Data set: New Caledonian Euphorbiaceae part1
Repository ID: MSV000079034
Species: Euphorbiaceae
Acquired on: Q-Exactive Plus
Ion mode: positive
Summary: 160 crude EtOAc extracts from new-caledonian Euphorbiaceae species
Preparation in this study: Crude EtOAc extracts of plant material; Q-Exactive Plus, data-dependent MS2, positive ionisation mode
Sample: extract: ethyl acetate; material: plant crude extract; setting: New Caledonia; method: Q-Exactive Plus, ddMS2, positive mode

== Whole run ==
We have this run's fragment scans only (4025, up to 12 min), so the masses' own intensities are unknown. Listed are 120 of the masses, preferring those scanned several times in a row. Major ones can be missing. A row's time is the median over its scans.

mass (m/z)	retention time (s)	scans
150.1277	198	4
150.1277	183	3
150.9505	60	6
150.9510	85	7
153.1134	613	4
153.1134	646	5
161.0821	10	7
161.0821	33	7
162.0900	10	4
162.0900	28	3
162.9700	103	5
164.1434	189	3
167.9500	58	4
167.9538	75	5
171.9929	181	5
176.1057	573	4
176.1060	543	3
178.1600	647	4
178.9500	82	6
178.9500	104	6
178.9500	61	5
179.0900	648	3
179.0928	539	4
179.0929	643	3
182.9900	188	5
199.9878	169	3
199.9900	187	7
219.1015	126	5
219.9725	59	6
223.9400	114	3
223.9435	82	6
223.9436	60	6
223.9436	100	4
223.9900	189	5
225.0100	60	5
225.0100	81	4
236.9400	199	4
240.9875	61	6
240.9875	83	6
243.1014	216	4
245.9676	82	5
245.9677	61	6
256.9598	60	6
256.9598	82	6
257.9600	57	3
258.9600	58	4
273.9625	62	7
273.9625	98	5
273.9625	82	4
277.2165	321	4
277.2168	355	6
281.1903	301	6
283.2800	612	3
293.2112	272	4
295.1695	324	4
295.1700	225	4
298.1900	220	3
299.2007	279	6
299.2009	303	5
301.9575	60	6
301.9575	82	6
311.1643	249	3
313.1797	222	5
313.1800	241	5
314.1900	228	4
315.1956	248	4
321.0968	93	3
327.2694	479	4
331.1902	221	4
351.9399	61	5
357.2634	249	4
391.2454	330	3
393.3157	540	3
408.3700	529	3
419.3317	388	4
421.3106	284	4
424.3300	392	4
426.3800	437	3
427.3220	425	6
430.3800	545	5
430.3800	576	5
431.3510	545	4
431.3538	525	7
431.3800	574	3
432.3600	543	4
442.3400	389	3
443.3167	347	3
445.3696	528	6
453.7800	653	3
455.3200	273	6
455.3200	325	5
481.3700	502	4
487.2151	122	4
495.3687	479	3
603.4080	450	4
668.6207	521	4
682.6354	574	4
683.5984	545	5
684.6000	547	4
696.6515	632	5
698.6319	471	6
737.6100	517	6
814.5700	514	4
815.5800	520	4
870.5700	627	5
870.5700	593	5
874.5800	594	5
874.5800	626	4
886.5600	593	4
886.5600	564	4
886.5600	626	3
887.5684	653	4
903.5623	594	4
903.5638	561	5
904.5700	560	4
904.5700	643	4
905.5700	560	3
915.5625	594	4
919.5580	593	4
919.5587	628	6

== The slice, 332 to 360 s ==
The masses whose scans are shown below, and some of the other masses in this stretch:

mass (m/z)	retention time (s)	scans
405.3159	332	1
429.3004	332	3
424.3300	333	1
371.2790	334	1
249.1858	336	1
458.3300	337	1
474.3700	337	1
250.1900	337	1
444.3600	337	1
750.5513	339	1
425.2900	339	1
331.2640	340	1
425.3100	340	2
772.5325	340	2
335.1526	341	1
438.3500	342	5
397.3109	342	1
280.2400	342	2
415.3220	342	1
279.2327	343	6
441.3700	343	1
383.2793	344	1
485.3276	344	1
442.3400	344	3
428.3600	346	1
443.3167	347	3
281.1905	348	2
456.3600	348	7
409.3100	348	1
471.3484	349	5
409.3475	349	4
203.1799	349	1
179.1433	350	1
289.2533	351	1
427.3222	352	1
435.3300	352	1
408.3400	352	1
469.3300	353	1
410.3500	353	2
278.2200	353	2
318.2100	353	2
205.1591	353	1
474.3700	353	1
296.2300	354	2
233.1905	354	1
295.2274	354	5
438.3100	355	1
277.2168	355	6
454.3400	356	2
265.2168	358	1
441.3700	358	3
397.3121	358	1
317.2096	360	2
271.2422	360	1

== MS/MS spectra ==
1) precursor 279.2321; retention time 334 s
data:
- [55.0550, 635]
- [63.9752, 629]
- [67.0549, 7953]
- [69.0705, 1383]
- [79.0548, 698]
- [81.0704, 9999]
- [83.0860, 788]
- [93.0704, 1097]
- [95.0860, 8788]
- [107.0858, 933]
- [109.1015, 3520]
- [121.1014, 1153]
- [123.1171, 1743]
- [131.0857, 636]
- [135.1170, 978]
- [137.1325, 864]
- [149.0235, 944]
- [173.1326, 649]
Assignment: C18H32O3, seen as [M+H-H2O]+: FA 18:2;O. Belongs to fatty acid.
Fragment ions: 137.1325 = C10H17+; 131.0857 = C10H11+; 109.1015 = C8H13+; 107.0858 = C8H11+; 95.0860 = C7H11+; 93.0704 = C7H9+; 83.0860 = C6H11+; 81.0704 = C6H9+; 79.0548 = C6H7+; 69.0705 = C5H9+; 67.0549 = C5H7+; 55.0550 = C4H7+

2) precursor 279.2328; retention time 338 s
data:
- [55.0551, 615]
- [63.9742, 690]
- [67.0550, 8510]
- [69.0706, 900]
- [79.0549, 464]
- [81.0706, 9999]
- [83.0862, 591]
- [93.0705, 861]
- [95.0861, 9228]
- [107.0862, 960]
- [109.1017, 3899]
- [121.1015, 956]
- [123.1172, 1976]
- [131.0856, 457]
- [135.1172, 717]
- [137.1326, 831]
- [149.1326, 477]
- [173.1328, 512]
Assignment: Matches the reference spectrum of FA 18:3: C18H30O2, ion [M+H]+.
Fragment ions: 137.1326 = C10H17+; 131.0856 = C10H11+; 109.1017 = C8H13+; 107.0862 = C8H11+; 95.0861 = C7H11+; 93.0705 = C7H9+; 83.0862 = C6H11+; 81.0706 = C6H9+; 79.0549 = C6H7+; 69.0706 = C5H9+; 67.0550 = C5H7+; 55.0551 = C4H7+

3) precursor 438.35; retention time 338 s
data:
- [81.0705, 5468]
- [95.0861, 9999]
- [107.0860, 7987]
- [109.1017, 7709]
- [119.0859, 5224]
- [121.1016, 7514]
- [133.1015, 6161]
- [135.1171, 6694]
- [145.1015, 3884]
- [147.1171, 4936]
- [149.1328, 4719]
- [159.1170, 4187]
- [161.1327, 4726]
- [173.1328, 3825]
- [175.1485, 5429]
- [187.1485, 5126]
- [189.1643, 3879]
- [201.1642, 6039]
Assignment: Fragments with one fitting formula: 119.0859 C9H11+, 109.1017 C8H13+, 107.0860 C8H11+, 95.0861 C7H11+, 81.0705 C6H9+.

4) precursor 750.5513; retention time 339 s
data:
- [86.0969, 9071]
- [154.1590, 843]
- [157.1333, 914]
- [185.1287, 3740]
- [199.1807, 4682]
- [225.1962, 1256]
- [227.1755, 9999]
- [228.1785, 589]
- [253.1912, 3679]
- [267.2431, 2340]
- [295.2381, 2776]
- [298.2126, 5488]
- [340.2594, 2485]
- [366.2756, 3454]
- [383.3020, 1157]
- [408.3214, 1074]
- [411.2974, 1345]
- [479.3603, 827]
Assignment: Fragments with one fitting formula: 154.1590 C10H20N+, 86.0969 C5H12N+.

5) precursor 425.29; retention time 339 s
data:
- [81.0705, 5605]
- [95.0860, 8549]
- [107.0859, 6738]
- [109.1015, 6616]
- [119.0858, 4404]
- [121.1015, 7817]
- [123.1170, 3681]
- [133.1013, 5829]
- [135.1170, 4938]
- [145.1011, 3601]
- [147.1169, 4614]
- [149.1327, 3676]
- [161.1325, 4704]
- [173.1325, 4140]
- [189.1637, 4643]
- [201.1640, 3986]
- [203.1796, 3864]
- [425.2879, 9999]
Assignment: Fragments with one fitting formula: 119.0858 C9H11+, 109.1015 C8H13+, 107.0859 C8H11+, 95.0860 C7H11+, 81.0705 C6H9+.

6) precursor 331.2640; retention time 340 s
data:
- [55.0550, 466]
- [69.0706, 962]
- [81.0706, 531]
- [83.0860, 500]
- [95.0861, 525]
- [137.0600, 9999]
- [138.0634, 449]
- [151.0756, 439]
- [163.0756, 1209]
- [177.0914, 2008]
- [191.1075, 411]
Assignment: Fragments with one fitting formula: 95.0861 C7H11+, 83.0860 C6H11+, 81.0706 C6H9+, 69.0706 C5H9+.

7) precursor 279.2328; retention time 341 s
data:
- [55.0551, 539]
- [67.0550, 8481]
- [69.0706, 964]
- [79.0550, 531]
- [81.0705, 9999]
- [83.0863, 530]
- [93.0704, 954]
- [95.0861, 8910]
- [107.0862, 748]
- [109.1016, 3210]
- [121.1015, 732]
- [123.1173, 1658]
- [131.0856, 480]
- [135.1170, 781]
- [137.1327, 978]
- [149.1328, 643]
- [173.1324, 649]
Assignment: FA 18:3, C18H30O2, [M+H]+ (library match). The chain is known only by its carbons and double bonds.
Fragment ions: 137.1327 = C10H17+; 131.0856 = C10H11+; 109.1016 = C8H13+; 107.0862 = C8H11+; 95.0861 = C7H11+; 93.0704 = C7H9+; 83.0863 = C6H11+; 81.0705 = C6H9+; 79.0550 = C6H7+; 69.0706 = C5H9+; 67.0550 = C5H7+; 55.0551 = C4H7+

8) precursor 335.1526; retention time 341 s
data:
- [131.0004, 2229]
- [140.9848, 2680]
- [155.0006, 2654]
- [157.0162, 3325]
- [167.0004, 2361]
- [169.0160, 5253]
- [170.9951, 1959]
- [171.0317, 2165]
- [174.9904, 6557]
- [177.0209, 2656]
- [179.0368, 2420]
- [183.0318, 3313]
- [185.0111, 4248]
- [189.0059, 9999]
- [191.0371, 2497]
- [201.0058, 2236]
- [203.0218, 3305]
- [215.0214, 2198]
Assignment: Probably not a sample metabolite as such: nickel adduct ion, NiC16H27N3O+.

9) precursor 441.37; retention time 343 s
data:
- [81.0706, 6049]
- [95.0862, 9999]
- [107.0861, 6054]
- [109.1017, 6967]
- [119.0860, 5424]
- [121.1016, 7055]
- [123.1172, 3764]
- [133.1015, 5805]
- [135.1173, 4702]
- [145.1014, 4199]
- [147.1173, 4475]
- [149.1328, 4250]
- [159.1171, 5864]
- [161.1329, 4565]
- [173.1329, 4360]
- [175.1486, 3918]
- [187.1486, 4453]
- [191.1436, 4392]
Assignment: Level 3: C30H48O2 | [M+H]+ | 22-Hydoxy-2-hopen-1-one or isomer | CC(C)(O)C1CCC2(C)C1CCC1(C)C2CCC2C3(C)C(=O)C=CC(C)(C)C3CCC21C.
Fragment ions: 187.1486 = C14H19+; 119.0860 = C9H11+; 109.1017 = C8H13+; 107.0861 = C8H11+; 95.0862 = C7H11+; 81.0706 = C6H9+

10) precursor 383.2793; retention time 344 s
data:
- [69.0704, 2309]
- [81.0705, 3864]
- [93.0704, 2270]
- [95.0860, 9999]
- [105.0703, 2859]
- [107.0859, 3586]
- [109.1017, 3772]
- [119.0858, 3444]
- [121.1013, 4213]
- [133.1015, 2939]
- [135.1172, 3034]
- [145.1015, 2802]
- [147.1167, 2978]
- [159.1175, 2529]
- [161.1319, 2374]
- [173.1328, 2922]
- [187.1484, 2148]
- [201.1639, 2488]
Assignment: Fragments with one fitting formula: 119.0858 C9H11+, 109.1017 C8H13+, 107.0859 C8H11+, 105.0703 C8H9+, 95.0860 C7H11+, 93.0704 C7H9+, 81.0705 C6H9+, 69.0704 C5H9+.

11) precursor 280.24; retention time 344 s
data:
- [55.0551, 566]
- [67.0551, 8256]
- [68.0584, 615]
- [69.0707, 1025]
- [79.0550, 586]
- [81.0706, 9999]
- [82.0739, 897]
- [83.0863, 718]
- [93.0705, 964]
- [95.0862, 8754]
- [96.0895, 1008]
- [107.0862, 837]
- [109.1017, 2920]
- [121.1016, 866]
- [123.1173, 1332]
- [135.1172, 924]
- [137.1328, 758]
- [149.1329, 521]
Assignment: Fragments with one fitting formula: 137.1328 C10H17+, 109.1017 C8H13+, 107.0862 C8H11+, 95.0862 C7H11+, 93.0705 C7H9+, 83.0863 C6H11+, 81.0706 C6H9+, 79.0550 C6H7+, 69.0707 C5H9+, 67.0551 C5H7+, 55.0551 C4H7+.

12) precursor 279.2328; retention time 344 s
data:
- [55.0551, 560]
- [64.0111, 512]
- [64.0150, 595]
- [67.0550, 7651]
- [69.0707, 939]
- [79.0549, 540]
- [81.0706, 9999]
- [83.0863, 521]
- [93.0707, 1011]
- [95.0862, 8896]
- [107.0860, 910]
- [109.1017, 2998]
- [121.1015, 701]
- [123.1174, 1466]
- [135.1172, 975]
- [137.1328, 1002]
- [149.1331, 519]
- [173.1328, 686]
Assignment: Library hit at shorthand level: FA 18:3 | C18H30O2 | [M+H]+. Double-bond position and branching are not determined.
Fragment ions: 137.1328 = C10H17+; 109.1017 = C8H13+; 107.0860 = C8H11+; 95.0862 = C7H11+; 93.0707 = C7H9+; 83.0863 = C6H11+; 81.0706 = C6H9+; 79.0549 = C6H7+; 69.0707 = C5H9+; 67.0550 = C5H7+; 55.0551 = C4H7+

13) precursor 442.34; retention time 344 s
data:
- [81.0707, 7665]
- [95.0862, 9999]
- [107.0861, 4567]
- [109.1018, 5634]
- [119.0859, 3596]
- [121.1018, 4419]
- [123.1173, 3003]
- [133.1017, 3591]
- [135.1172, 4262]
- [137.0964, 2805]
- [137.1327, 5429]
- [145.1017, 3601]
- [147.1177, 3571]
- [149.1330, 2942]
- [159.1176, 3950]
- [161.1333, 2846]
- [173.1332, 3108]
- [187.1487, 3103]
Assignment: C29H45O3+; most likely C29H44O3 as [M+H]+. No structure assigned. The selected precursor is its M+1 isotope peak.

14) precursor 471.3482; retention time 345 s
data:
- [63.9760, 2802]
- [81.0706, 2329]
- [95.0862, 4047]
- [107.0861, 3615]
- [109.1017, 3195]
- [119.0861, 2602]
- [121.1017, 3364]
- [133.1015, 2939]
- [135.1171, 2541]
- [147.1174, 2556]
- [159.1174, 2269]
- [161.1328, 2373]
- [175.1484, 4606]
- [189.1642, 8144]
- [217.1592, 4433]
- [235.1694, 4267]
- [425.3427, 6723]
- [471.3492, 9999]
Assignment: Tentative: enoxolone (C30H46O4, [M+H]+), CC1(C(=O)O)CCC2(C)CCC3(C)C(=CC(=O)C4C5(C)CCC(O)C(C)(C)C5CCC43C)C2C1, or a close isomer. Alternative with the same formula: CC1(C(=O)O)CCC2(C)CCC3(C)C(=C2C1)CC(=O)C1C2(C)CCC(O)C(C)(C)C2CCC13C. Compound class: Lipids and lipid-like molecules / Prenol lipids.
Fragment ions: 471.3492 = C30H47O4+ (precursor); 425.3427 = C29H45O2+; 235.1694 = C15H23O2+; 217.1592 = C15H21O+; 189.1642 = C14H21+; 119.0861 = C9H11+; 109.1017 = C8H13+; 107.0861 = C8H11+; 95.0862 = C7H11+; 81.0706 = C6H9+

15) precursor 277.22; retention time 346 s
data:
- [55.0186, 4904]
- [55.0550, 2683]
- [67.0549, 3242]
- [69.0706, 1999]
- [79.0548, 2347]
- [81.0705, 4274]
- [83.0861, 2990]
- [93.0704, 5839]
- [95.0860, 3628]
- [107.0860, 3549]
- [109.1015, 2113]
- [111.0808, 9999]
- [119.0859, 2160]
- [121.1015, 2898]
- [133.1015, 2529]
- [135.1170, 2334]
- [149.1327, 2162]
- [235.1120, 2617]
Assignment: Fragments with one fitting formula: 69.0706 C5H9+, 67.0549 C5H7+, 55.0550 C4H7+, 55.0186 C3H3O+.

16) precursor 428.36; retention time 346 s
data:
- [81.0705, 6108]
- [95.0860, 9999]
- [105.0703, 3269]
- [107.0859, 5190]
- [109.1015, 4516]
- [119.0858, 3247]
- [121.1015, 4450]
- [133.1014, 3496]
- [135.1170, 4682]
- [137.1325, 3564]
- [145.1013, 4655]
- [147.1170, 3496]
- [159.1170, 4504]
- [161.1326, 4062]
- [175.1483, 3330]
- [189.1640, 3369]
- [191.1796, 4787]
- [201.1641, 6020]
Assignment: Best ion formula, uncertain: C29H47O2+. The selected precursor is its M+1 isotope peak.

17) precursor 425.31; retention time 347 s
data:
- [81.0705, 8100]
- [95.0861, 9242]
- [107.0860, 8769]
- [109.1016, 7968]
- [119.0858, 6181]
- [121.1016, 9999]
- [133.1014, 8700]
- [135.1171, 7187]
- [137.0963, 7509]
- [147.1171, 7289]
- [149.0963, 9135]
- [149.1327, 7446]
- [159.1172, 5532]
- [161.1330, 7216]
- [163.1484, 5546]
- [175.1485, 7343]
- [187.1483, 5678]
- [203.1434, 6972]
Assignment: Fragments with one fitting formula: 119.0858 C9H11+, 109.1016 C8H13+, 107.0860 C8H11+, 95.0861 C7H11+, 81.0705 C6H9+.

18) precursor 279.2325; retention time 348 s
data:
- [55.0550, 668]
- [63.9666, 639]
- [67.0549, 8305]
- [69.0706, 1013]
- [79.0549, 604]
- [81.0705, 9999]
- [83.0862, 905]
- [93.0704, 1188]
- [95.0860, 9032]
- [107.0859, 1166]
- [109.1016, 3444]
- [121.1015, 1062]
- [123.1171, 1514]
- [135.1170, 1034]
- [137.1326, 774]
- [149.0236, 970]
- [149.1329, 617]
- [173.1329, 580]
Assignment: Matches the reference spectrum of FA 18:2;O: C18H32O3, ion [M+H-H2O]+. Only the carbons, unsaturation and extra oxygens of the chain are known.
Fragment ions: 137.1326 = C10H17+; 109.1016 = C8H13+; 107.0859 = C8H11+; 95.0860 = C7H11+; 93.0704 = C7H9+; 83.0862 = C6H11+; 81.0705 = C6H9+; 79.0549 = C6H7+; 69.0706 = C5H9+; 67.0549 = C5H7+; 55.0550 = C4H7+

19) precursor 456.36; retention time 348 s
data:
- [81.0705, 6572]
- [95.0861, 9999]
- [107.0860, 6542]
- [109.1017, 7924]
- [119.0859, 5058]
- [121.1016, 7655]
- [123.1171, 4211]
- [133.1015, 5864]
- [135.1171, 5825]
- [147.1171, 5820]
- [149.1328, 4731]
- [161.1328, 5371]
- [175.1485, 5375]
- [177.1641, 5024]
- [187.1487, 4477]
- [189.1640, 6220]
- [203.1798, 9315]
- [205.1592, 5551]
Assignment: Fragments with one fitting formula: 119.0859 C9H11+, 109.1017 C8H13+, 107.0860 C8H11+, 95.0861 C7H11+, 81.0705 C6H9+.

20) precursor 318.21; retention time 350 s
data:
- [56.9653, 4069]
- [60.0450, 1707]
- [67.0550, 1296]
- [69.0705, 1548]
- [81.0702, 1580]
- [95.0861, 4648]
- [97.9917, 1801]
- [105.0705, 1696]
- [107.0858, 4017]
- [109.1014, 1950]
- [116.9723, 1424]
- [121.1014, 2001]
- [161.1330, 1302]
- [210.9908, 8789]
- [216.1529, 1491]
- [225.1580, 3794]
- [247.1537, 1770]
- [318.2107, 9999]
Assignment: Fragments with one fitting formula: 109.1014 C8H13+, 107.0858 C8H11+, 105.0705 C8H9+, 95.0861 C7H11+, 81.0702 C6H9+, 69.0705 C5H9+, 67.0550 C5H7+, 60.0450 C2H6NO+.

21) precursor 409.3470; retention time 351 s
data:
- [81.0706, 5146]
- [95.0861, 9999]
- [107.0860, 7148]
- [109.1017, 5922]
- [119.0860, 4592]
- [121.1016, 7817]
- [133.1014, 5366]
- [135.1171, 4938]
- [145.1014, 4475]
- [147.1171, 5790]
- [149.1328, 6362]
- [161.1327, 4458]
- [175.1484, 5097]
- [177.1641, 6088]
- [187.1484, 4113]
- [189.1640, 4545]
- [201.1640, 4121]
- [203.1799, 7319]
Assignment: Fragments with one fitting formula: 119.0860 C9H11+, 109.1017 C8H13+, 107.0860 C8H11+, 95.0861 C7H11+, 81.0706 C6H9+.

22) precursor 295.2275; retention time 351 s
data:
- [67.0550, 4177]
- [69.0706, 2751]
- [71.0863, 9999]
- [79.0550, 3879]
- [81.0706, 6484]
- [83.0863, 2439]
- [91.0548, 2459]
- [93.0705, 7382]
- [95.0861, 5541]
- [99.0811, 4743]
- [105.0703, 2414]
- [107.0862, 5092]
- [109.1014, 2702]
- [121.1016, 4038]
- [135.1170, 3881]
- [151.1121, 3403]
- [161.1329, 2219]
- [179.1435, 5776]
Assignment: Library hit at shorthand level: FA 18:3;O | C18H30O3 | [M+H]+.
Fragment ions: 179.1435 = C12H19O+; 151.1121 = C10H15O+; 109.1014 = C8H13+; 107.0862 = C8H11+; 105.0703 = C8H9+; 99.0811 = C6H11O+; 95.0861 = C7H11+; 93.0705 = C7H9+; 91.0548 = C7H7+; 83.0863 = C6H11+; 81.0706 = C6H9+; 79.0550 = C6H7+; 71.0863 = C5H11+; 69.0706 = C5H9+; 67.0550 = C5H7+

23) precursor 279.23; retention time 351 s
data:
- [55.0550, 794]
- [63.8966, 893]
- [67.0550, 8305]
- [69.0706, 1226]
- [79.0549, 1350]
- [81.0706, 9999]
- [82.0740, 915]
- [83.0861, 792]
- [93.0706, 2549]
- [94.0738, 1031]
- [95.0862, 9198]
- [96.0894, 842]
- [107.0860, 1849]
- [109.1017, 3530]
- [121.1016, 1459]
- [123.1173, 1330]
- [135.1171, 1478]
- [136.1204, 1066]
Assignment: Fragments with one fitting formula: 83.0861 C6H11+, 79.0549 C6H7+, 69.0706 C5H9+, 67.0550 C5H7+, 55.0550 C4H7+.

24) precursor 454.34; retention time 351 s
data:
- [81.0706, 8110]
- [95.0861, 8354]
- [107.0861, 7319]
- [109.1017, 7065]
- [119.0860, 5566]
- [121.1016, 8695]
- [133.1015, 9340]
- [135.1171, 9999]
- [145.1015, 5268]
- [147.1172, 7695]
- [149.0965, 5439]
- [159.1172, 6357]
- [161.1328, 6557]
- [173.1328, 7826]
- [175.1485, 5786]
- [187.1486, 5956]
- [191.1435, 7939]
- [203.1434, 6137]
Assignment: Composition C30H45O3+; not identified further. The selected precursor is its M+1 isotope peak.

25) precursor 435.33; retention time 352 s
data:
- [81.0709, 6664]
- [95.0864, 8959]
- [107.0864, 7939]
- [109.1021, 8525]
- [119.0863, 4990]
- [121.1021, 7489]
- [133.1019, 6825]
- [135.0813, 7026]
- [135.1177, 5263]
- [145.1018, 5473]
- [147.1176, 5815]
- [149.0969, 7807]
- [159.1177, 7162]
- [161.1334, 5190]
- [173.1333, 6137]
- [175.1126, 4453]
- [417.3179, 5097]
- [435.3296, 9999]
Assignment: Fragments with one fitting formula: 149.0969 C10H13O+, 135.0813 C9H11O+, 119.0863 C9H11+, 109.1021 C8H13+, 107.0864 C8H11+, 95.0864 C7H11+, 81.0709 C6H9+.

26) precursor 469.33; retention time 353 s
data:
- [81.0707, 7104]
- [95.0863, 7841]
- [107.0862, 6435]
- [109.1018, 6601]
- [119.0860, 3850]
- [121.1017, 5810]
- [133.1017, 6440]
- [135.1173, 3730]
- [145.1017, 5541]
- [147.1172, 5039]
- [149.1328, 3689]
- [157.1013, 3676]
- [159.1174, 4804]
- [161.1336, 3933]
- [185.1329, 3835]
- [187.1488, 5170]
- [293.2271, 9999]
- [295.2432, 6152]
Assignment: Level 4: C30H44O4 | [M+H]+.
Fragment ions: 295.2432 = C22H31+; 293.2271 = C22H29+; 187.1488 = C14H19+; 185.1329 = C14H17+; 157.1013 = C12H13+; 119.0860 = C9H11+; 109.1018 = C8H13+; 107.0862 = C8H11+; 95.0863 = C7H11+; 81.0707 = C6H9+

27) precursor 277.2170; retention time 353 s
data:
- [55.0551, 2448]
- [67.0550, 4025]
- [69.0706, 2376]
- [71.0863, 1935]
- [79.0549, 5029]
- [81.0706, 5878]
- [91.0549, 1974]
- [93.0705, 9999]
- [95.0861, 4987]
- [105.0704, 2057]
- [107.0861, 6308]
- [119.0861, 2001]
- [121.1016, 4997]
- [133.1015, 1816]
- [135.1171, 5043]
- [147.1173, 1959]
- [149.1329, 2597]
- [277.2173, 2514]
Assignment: C18H28O2, seen as [M+H]+: FA 18:4. The chain is known only by its carbons and double bonds.
Fragment ions: 277.2173 = C18H29O2+ (precursor); 119.0861 = C9H11+; 107.0861 = C8H11+; 105.0704 = C8H9+; 95.0861 = C7H11+; 93.0705 = C7H9+; 91.0549 = C7H7+; 81.0706 = C6H9+; 79.0549 = C6H7+; 71.0863 = C5H11+; 69.0706 = C5H9+; 67.0550 = C5H7+; 55.0551 = C4H7+

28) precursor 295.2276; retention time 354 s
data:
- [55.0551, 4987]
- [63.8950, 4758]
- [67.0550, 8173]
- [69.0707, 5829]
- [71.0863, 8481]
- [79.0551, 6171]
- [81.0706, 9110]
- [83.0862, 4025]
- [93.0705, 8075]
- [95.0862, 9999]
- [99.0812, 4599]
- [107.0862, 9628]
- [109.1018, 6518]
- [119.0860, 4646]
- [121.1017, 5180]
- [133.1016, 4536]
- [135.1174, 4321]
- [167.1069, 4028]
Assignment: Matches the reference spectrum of FA 18:3;O: C18H30O3, ion [M+H]+.
Fragment ions: 119.0860 = C9H11+; 109.1018 = C8H13+; 107.0862 = C8H11+; 99.0812 = C6H11O+; 95.0862 = C7H11+; 93.0705 = C7H9+; 83.0862 = C6H11+; 81.0706 = C6H9+; 79.0551 = C6H7+; 71.0863 = C5H11+; 69.0707 = C5H9+; 67.0550 = C5H7+; 55.0551 = C4H7+

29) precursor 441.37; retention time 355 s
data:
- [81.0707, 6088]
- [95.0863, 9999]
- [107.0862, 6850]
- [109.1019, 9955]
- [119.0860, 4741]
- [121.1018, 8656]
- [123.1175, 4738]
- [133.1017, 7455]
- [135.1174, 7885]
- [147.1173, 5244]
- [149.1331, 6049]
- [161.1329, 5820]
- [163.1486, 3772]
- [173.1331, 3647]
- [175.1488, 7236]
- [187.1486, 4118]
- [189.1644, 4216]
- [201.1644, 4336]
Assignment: Neutral formula C30H48O2 ([M+H]+); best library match 22-Hydoxy-2-hopen-1-one, SMILES C1=CC(C)(C)C2CCC3(C)C(CCC4C5(C)CCC(C(C)(C)O)C5CCC43C)C2(C)C1=O. The isomer Soyaspongenol C (CC1(C)C=CC2(C)CCC3(C)C(=CCC4C5(C)CCC(O)C(C)(CO)C5CCC43C)C2C1) fits about as well.
Fragment ions: 201.1644 = C15H21+; 189.1644 = C14H21+; 187.1486 = C14H19+; 119.0860 = C9H11+; 109.1019 = C8H13+; 107.0862 = C8H11+; 95.0863 = C7H11+; 81.0707 = C6H9+

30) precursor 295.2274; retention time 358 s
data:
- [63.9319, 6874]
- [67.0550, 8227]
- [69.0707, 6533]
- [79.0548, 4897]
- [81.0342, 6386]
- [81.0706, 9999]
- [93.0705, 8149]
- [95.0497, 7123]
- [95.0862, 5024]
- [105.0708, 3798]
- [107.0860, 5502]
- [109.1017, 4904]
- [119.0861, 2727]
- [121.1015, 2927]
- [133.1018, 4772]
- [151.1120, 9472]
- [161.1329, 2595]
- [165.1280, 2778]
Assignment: Lipid FA 18:3;O (C18H30O3, [M+H]+), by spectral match. (fatty acid).
Fragment ions: 165.1280 = C11H17O+; 151.1120 = C10H15O+; 119.0861 = C9H11+; 109.1017 = C8H13+; 107.0860 = C8H11+; 105.0708 = C8H9+; 95.0862 = C7H11+; 95.0497 = C6H7O+; 93.0705 = C7H9+; 81.0706 = C6H9+; 81.0342 = C5H5O+; 79.0548 = C6H7+; 69.0707 = C5H9+; 67.0550 = C5H7+

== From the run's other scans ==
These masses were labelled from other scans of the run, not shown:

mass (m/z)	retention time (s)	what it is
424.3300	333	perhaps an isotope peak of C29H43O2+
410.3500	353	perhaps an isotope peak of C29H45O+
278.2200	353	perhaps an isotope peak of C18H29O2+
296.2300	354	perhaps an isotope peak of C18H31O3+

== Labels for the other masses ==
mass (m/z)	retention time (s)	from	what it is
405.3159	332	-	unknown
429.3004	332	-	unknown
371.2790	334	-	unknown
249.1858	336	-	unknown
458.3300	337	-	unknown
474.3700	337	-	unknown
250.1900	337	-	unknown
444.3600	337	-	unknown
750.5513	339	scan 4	unknown
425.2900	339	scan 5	unknown
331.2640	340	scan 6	unknown
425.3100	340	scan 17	unknown
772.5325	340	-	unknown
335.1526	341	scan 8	probably a nickel adduct ion
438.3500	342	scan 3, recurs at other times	unknown (perhaps background, or a peak's tail)
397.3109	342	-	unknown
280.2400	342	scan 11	unknown
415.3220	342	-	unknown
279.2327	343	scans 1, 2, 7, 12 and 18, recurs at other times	putatively FA 18:2;O, C18H32O3 [M+H-H2O]+ (perhaps background, or a peak's tail)
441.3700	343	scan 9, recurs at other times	tentatively 22-Hydoxy-2-hopen-1-one or an isomer, C30H48O2 [M+H]+ (perhaps background, or a peak's tail)
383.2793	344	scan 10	unknown
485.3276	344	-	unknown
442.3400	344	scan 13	perhaps an isotope peak of C29H45O3+
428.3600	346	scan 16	perhaps an isotope peak of C29H47O2+
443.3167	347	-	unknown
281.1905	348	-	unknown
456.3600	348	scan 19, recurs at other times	unknown (perhaps background, or a peak's tail)
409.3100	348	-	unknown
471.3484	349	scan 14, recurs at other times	tentatively enoxolone or an isomer, C30H46O4 [M+H]+ (perhaps background, or a peak's tail)
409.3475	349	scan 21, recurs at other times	unknown (perhaps background, or a peak's tail)
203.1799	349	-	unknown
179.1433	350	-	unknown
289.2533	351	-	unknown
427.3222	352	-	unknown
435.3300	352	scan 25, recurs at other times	unknown (perhaps background, or a peak's tail)
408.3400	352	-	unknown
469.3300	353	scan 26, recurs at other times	probably C30H44O4 [M+H]+ (perhaps background, or a peak's tail)
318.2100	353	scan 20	unknown
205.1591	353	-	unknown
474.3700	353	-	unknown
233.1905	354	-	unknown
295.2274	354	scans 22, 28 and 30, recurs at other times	putatively FA 18:3;O, C18H30O3 [M+H]+ (perhaps background, or a peak's tail)
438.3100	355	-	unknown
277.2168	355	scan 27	putatively FA 18:4, C18H28O2 [M+H]+
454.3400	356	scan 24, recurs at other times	perhaps an isotope peak of C30H45O3+ (perhaps background, or a peak's tail)
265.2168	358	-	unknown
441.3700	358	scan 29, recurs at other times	putatively 22-Hydoxy-2-hopen-1-one or an isomer, C30H48O2 [M+H]+ (perhaps background, or a peak's tail)
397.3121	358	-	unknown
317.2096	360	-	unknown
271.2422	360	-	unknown